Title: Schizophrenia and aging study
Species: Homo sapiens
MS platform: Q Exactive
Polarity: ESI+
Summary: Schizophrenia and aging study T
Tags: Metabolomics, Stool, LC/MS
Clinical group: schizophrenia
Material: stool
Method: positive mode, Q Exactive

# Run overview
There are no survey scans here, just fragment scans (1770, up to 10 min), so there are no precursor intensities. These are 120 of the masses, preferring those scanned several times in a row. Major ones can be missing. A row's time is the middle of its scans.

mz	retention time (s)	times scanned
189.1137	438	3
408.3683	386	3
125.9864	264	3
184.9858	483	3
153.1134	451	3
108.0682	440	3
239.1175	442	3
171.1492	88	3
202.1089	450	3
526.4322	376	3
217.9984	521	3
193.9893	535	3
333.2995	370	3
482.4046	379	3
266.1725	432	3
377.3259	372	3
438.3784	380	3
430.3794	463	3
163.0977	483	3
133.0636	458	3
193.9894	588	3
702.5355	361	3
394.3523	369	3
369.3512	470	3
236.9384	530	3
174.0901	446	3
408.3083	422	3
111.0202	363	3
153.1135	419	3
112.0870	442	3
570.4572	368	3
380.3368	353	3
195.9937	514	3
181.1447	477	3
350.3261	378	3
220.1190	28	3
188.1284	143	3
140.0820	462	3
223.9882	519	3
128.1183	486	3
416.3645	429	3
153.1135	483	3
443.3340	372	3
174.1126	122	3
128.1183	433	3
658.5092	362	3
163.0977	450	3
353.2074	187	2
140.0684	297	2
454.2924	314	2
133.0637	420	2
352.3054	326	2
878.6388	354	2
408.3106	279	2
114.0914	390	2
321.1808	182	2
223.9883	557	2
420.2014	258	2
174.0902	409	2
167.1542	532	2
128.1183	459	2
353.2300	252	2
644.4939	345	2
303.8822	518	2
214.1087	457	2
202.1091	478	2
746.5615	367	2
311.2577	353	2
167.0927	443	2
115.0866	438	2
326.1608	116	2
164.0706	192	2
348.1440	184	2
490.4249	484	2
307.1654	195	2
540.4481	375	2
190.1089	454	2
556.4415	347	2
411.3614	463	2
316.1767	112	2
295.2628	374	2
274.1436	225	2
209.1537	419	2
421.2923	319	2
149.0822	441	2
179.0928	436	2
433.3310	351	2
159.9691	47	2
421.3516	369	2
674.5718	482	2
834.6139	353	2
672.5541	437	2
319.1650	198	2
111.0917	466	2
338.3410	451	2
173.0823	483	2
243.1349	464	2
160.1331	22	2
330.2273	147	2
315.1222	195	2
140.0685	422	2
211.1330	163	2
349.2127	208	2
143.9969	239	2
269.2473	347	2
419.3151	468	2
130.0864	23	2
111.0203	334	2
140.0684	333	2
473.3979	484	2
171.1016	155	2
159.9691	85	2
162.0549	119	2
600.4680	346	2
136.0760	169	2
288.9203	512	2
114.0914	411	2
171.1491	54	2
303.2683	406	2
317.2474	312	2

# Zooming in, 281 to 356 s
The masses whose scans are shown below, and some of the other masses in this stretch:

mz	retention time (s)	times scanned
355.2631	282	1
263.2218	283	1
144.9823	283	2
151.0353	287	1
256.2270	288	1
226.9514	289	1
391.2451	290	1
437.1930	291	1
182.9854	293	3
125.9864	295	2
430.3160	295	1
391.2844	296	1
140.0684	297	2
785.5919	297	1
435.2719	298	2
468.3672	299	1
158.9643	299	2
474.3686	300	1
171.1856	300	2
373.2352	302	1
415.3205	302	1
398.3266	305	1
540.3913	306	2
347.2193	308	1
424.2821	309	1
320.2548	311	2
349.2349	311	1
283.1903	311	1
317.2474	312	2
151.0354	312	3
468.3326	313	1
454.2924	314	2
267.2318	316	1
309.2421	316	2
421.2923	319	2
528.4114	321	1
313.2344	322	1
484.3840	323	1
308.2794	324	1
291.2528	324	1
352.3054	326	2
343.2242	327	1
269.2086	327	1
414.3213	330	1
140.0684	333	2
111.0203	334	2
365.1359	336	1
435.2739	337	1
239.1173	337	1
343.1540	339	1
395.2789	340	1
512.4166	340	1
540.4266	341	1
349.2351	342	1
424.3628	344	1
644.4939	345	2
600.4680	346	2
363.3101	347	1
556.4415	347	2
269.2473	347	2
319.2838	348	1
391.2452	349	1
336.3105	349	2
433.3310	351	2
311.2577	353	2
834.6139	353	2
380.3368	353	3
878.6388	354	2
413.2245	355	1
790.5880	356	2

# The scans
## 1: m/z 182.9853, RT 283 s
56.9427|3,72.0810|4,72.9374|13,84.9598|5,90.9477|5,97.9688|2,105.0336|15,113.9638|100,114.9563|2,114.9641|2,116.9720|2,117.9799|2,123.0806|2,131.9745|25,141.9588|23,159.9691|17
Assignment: Reads as inorganic or metal-containing ion. (p = 0.80)

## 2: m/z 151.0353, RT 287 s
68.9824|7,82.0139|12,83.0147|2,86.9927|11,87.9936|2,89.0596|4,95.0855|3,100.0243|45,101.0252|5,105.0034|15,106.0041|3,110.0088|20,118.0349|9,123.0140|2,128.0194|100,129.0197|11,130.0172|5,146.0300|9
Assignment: Reads as magnesium adduct ion (MgC5H7N2O2+). (p = 0.79)

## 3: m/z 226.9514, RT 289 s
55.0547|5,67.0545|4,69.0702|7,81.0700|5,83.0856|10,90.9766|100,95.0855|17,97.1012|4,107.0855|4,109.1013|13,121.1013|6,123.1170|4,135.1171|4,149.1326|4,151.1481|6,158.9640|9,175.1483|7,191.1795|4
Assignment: Reads as salt cluster ion. (p = 0.94)

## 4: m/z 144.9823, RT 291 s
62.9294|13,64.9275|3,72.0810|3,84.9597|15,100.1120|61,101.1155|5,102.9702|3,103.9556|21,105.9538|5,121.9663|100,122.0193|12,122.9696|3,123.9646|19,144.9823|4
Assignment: Reads as inorganic or metal-containing ion. (p = 0.80)

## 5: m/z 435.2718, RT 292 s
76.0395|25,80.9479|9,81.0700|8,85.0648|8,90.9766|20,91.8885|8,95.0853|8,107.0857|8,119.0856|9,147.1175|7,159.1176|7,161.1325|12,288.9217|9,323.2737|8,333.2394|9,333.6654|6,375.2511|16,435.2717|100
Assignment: Precursor loses C2H4O2 to 375.2511. Tentative composition C23H40NaO6+. This scan alone may not settle the call.

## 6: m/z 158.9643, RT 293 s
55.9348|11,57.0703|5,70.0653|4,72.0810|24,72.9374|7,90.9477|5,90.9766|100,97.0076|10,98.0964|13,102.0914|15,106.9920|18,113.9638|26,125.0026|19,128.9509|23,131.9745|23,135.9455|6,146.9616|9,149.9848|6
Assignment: Reads as salt cluster ion. (p = 0.80)

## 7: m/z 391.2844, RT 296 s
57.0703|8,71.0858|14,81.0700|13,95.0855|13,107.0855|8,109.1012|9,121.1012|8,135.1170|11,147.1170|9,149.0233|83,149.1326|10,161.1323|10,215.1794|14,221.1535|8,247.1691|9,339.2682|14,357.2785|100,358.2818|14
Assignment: Fragment formulas: 215.1794 C16H23+, 149.0233 C8H5O3+, 81.0700 C6H9+, 71.0858 C5H11+. Ion formula C24H39O4+; adduct and structure open. Possibly formed in the source. (p = 1.00)

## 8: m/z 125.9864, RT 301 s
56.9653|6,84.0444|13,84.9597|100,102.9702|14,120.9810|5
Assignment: Reads as calcium adduct ion (CaC3H4NO2+). (p = 0.65)

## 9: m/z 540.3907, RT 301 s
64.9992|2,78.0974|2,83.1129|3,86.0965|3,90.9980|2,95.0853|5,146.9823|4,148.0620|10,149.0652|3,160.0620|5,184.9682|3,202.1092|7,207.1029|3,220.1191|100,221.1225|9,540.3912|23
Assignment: Low-mass fragments fit 148.0620 C6H6N5+. Tentative formulas, best first: C31H50N5O3+ 0.10. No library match.

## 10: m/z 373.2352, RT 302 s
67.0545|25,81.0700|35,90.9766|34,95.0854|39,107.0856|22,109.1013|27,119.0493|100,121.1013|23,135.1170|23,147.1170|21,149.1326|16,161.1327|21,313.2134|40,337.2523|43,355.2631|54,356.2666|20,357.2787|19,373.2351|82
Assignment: Precursor loses C2H4O2 to 313.2134. Low-mass fragments fit 121.1013 C9H13+, 109.1013 C8H13+, 95.0854 C7H11+, 81.0700 C6H9+, 67.0545 C5H7+. Formula: undetermined. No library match.

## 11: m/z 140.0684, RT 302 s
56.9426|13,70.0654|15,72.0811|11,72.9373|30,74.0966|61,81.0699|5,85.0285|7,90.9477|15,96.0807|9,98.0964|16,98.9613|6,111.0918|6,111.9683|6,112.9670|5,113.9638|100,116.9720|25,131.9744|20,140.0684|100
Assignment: Low-mass fragments fit 72.0811 C4H10N+, 70.0654 C4H8N+. Formula: undetermined. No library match.

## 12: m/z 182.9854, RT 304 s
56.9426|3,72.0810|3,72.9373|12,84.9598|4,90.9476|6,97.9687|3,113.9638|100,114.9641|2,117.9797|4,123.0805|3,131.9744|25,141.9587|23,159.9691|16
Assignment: Reads as inorganic or metal-containing ion. (p = 0.80)

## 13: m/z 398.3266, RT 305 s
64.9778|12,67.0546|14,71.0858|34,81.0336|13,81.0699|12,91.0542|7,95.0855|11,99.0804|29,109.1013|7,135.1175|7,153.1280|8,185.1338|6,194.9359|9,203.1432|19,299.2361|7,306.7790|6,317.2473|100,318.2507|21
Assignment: Fragments: 317.2473 C21H33O2+, 71.0858 C5H11+. C23H44NO4+; most likely C23H40O4 as [M+NH4]+. No structure assigned. (p = 0.85)

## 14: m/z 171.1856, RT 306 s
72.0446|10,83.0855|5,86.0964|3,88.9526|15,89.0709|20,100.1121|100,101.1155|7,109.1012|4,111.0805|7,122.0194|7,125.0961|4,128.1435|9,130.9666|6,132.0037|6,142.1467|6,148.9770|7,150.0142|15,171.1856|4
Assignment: C10H23N2+; most likely C10H22N2 as [M+H]+. No structure assigned. (p = 0.84)

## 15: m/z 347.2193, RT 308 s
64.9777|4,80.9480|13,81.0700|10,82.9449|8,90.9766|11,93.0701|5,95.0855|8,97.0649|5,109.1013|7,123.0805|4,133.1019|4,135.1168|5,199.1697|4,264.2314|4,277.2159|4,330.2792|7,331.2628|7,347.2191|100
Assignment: Tentative composition C19H32NaO4+. This ion alone may not settle the call.

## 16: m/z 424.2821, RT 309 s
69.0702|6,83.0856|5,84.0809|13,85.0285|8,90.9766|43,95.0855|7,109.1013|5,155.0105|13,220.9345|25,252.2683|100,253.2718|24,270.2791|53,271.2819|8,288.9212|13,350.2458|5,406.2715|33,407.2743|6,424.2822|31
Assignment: Precursor loses H2O to 406.2715. Fragment formulas: 270.2791 C17H36NO+, 252.2683 C17H34N+. Tentative composition C20H43NO6P+. (p = 0.69)

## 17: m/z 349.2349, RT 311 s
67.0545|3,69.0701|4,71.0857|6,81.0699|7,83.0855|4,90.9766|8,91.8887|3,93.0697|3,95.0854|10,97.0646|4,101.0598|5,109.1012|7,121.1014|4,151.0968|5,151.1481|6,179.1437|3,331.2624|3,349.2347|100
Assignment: Tentative composition C19H34NaO4+. This ion alone may not settle the call. (p = 0.72)

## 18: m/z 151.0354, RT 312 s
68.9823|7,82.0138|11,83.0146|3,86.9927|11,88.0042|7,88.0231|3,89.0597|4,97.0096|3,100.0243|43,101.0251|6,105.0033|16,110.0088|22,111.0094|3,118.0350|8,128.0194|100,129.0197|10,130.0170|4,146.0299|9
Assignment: Reads as magnesium adduct ion (MgC5H7N2O2+). (p = 0.79)

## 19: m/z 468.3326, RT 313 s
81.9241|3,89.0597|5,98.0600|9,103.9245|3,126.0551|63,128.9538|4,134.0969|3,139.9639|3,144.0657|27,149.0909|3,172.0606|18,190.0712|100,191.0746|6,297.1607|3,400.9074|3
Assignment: Low-mass fragments fit 172.0606 C7H10NO4+, 144.0657 C6H10NO3+, 126.0551 C6H8NO2+, 98.0600 C5H8NO+, 89.0597 C4H9O2+. Formula: undetermined. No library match.

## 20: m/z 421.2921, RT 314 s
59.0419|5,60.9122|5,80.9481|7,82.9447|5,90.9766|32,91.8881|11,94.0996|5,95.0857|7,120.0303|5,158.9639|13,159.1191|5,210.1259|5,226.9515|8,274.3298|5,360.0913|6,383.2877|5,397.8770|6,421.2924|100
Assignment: Tentative composition C23H42NaO5+. This scan alone may not settle the call.

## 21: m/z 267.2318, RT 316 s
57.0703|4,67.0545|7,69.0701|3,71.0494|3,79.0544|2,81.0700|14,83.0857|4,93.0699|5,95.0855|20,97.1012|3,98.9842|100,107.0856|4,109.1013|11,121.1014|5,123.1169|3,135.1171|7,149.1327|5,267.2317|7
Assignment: Assigned ions: 109.1013 C8H13+, 95.0855 C7H11+, 81.0700 C6H9+. C17H31O2+; most likely C17H30O2 as [M+H]+. No structure assigned. Much of the strong signal is not assigned to this ion.

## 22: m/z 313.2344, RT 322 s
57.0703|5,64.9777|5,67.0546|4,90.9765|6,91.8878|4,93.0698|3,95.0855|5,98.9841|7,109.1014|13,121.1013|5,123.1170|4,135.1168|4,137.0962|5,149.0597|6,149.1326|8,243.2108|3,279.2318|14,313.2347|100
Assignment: Low-mass fragments fit 109.1014 C8H13+, 95.0855 C7H11+, 93.0698 C7H9+, 67.0546 C5H7+, 57.0703 C4H9+. Formula: undetermined. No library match.

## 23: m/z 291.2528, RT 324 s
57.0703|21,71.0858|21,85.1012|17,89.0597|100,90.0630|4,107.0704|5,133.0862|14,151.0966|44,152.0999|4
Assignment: Tentatively 2-[2-(2-decoxyethoxy)ethoxy]ethanol, CCCCCCCCCCOCCOCCOCCO or a related isomer (C16H34O4, [M+H]+). (p = 0.54) Likely class: Organooxygen compounds.

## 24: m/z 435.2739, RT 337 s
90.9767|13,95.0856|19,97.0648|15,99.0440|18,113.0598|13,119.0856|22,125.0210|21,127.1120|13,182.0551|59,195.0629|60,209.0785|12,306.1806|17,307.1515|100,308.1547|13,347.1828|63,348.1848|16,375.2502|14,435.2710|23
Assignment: Fragments: 347.1828 C18H28NaO5+, 307.1515 C15H24NaO5+, 195.0629 C8H12NaO4+. C23H40NaO6+; most likely C23H40O6 as [M+Na]+. No structure assigned. (p = 0.88)

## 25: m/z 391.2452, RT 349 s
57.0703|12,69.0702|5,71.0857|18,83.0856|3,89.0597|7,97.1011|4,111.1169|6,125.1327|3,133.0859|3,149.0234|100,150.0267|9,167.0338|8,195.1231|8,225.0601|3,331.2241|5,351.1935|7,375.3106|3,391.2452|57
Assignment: Tentative composition C21H36NaO5+. This ion alone may not settle the call. (p = 0.68)

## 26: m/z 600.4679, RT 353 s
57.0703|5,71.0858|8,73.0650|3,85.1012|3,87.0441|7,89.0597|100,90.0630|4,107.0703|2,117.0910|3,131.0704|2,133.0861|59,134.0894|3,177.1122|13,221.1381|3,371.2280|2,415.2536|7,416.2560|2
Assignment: Fragments: 177.1122 C8H17O4+, 133.0861 C6H13O3+, 89.0597 C4H9O2+. [M+NH4]+ of C30H62O10; probably Polidocanol, CCCCCCCCCCCCOCCOCCOCCOCCOCCOCCOCCOCCOCCO or a near isomer. (p = 0.85) Likely class: Organooxygen compounds.

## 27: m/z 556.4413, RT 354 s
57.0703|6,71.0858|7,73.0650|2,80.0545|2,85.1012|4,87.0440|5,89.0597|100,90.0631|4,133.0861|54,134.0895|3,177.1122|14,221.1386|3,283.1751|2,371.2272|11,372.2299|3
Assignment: Fragments: 371.2272 C16H35O9+, 177.1122 C8H17O4+, 133.0861 C6H13O3+, 89.0597 C4H9O2+. [M+NH4]+ of C28H58O9; probably Octaethylene glycol monododecyl ether, CCCCCCCCCCCCOCCOCCOCCOCCOCCOCCOCCOCCO or a near isomer. (p = 0.73)

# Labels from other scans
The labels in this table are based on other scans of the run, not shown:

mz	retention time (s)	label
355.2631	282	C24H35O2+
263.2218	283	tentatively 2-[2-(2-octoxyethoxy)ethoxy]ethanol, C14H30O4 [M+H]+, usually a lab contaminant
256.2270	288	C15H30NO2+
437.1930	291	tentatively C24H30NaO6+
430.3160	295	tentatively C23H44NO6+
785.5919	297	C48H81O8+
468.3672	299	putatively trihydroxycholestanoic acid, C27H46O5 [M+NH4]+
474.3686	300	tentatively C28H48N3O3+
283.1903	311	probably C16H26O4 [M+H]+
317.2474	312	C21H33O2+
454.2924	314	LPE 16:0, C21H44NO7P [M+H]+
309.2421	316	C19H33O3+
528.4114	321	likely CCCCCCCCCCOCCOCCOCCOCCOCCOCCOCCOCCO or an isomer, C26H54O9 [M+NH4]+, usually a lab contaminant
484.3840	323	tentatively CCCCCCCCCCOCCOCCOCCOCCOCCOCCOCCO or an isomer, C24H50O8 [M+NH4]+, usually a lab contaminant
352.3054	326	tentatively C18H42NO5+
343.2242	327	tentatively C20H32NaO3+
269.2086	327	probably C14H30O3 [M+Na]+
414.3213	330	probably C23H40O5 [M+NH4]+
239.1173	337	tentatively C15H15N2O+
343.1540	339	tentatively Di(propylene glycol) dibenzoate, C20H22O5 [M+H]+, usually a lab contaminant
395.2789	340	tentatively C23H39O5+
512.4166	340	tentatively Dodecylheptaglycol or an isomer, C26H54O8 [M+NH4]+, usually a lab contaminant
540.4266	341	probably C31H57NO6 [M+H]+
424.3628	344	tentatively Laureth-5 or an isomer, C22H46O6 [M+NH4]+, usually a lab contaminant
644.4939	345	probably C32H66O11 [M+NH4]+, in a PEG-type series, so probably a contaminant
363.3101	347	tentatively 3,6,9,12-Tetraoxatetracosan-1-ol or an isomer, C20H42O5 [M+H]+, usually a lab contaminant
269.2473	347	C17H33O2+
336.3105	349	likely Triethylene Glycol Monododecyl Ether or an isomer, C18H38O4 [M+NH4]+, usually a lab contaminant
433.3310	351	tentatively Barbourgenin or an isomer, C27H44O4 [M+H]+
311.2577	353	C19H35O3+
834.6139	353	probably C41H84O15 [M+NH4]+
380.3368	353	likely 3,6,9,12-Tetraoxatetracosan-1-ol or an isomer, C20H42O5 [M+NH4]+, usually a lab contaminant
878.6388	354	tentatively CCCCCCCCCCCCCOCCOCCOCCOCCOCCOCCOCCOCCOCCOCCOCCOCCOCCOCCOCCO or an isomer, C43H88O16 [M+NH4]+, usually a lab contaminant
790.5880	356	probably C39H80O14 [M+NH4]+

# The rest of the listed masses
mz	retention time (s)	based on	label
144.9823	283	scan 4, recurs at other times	probably an inorganic or metal-containing ion (perhaps background, or a peak's tail)
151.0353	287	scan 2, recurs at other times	probably a magnesium adduct ion (perhaps background, or a peak's tail)
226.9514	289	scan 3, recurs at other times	probably a salt cluster ion (perhaps background, or a peak's tail)
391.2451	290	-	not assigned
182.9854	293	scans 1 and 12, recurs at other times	probably an inorganic or metal-containing ion (perhaps background, or a peak's tail)
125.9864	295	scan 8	probably a calcium adduct ion
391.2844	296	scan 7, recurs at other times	C24H39O4+ (perhaps background, or a peak's tail)
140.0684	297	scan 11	not assigned
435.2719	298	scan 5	tentatively C23H40NaO6+
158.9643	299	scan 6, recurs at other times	probably a salt cluster ion (perhaps background, or a peak's tail)
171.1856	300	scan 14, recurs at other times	probably C10H22N2 [M+H]+ (perhaps background, or a peak's tail)
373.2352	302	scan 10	not assigned
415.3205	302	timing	probably [M+H-2H2O]+ of the molecule that gives 468.3672 (putatively trihydroxycholestanoic acid)
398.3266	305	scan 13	probably C23H40O4 [M+NH4]+
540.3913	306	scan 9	not assigned
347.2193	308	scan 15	tentatively C19H32NaO4+
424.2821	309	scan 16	tentatively C20H43NO6P+
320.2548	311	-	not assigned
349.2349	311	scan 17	tentatively C19H34NaO4+
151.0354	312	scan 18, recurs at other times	probably a magnesium adduct ion (perhaps background, or a peak's tail)
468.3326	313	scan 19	not assigned
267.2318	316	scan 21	probably C17H30O2 [M+H]+ (the spectrum may be mixed)
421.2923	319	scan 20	tentatively C23H42NaO5+
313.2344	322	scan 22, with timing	probably [M+Na]+ of the molecule that gives 291.2528 (tentatively 2-[2-(2-decoxyethoxy)ethoxy]ethanol or an isomer), usually a lab contaminant
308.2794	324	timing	probably [M+NH4]+ of the molecule that gives 291.2528 (tentatively 2-[2-(2-decoxyethoxy)ethoxy]ethanol or an isomer), usually a lab contaminant
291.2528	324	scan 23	tentatively 2-[2-(2-decoxyethoxy)ethoxy]ethanol or an isomer, C16H34O4 [M+H]+, usually a lab contaminant
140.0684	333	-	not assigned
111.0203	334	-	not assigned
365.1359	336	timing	probably [M+Na]+ of the molecule that gives 343.1540 (tentatively Di(propylene glycol) dibenzoate), usually a lab contaminant
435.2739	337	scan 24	probably C23H40O6 [M+Na]+
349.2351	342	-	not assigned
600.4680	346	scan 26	likely Polidocanol or an isomer, C30H62O10 [M+NH4]+, usually a lab contaminant
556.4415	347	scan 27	likely Octaethylene glycol monododecyl ether or an isomer, C28H58O9 [M+NH4]+, usually a lab contaminant
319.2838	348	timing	probably [M+H]+ of the molecule that gives 336.3105 (likely Triethylene Glycol Monododecyl Ether or an isomer), usually a lab contaminant
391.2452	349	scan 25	tentatively C21H36NaO5+
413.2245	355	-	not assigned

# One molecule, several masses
- At 299 s, 2 masses probably come from one molecule, putatively trihydroxycholestanoic acid (C27H46O5): 468.3672 [M+NH4]+ and 415.3205 [M+H-2H2O]+.
- At 324 s, 3 masses probably come from one molecule, tentatively 2-[2-(2-decoxyethoxy)ethoxy]ethanol or an isomer (C16H34O4), usually a lab contaminant: 291.2528 [M+H]+, 313.2344 [M+Na]+ and 308.2794 [M+NH4]+.
- At 339 s, 2 masses probably come from one molecule, tentatively Di(propylene glycol) dibenzoate (C20H22O5), usually a lab contaminant: 343.1540 [M+H]+ and 365.1359 [M+Na]+.
- At 349 s, 2 masses probably come from one molecule, likely Triethylene Glycol Monododecyl Ether or an isomer (C18H38O4), usually a lab contaminant: 336.3105 [M+NH4]+ and 319.2838 [M+H]+.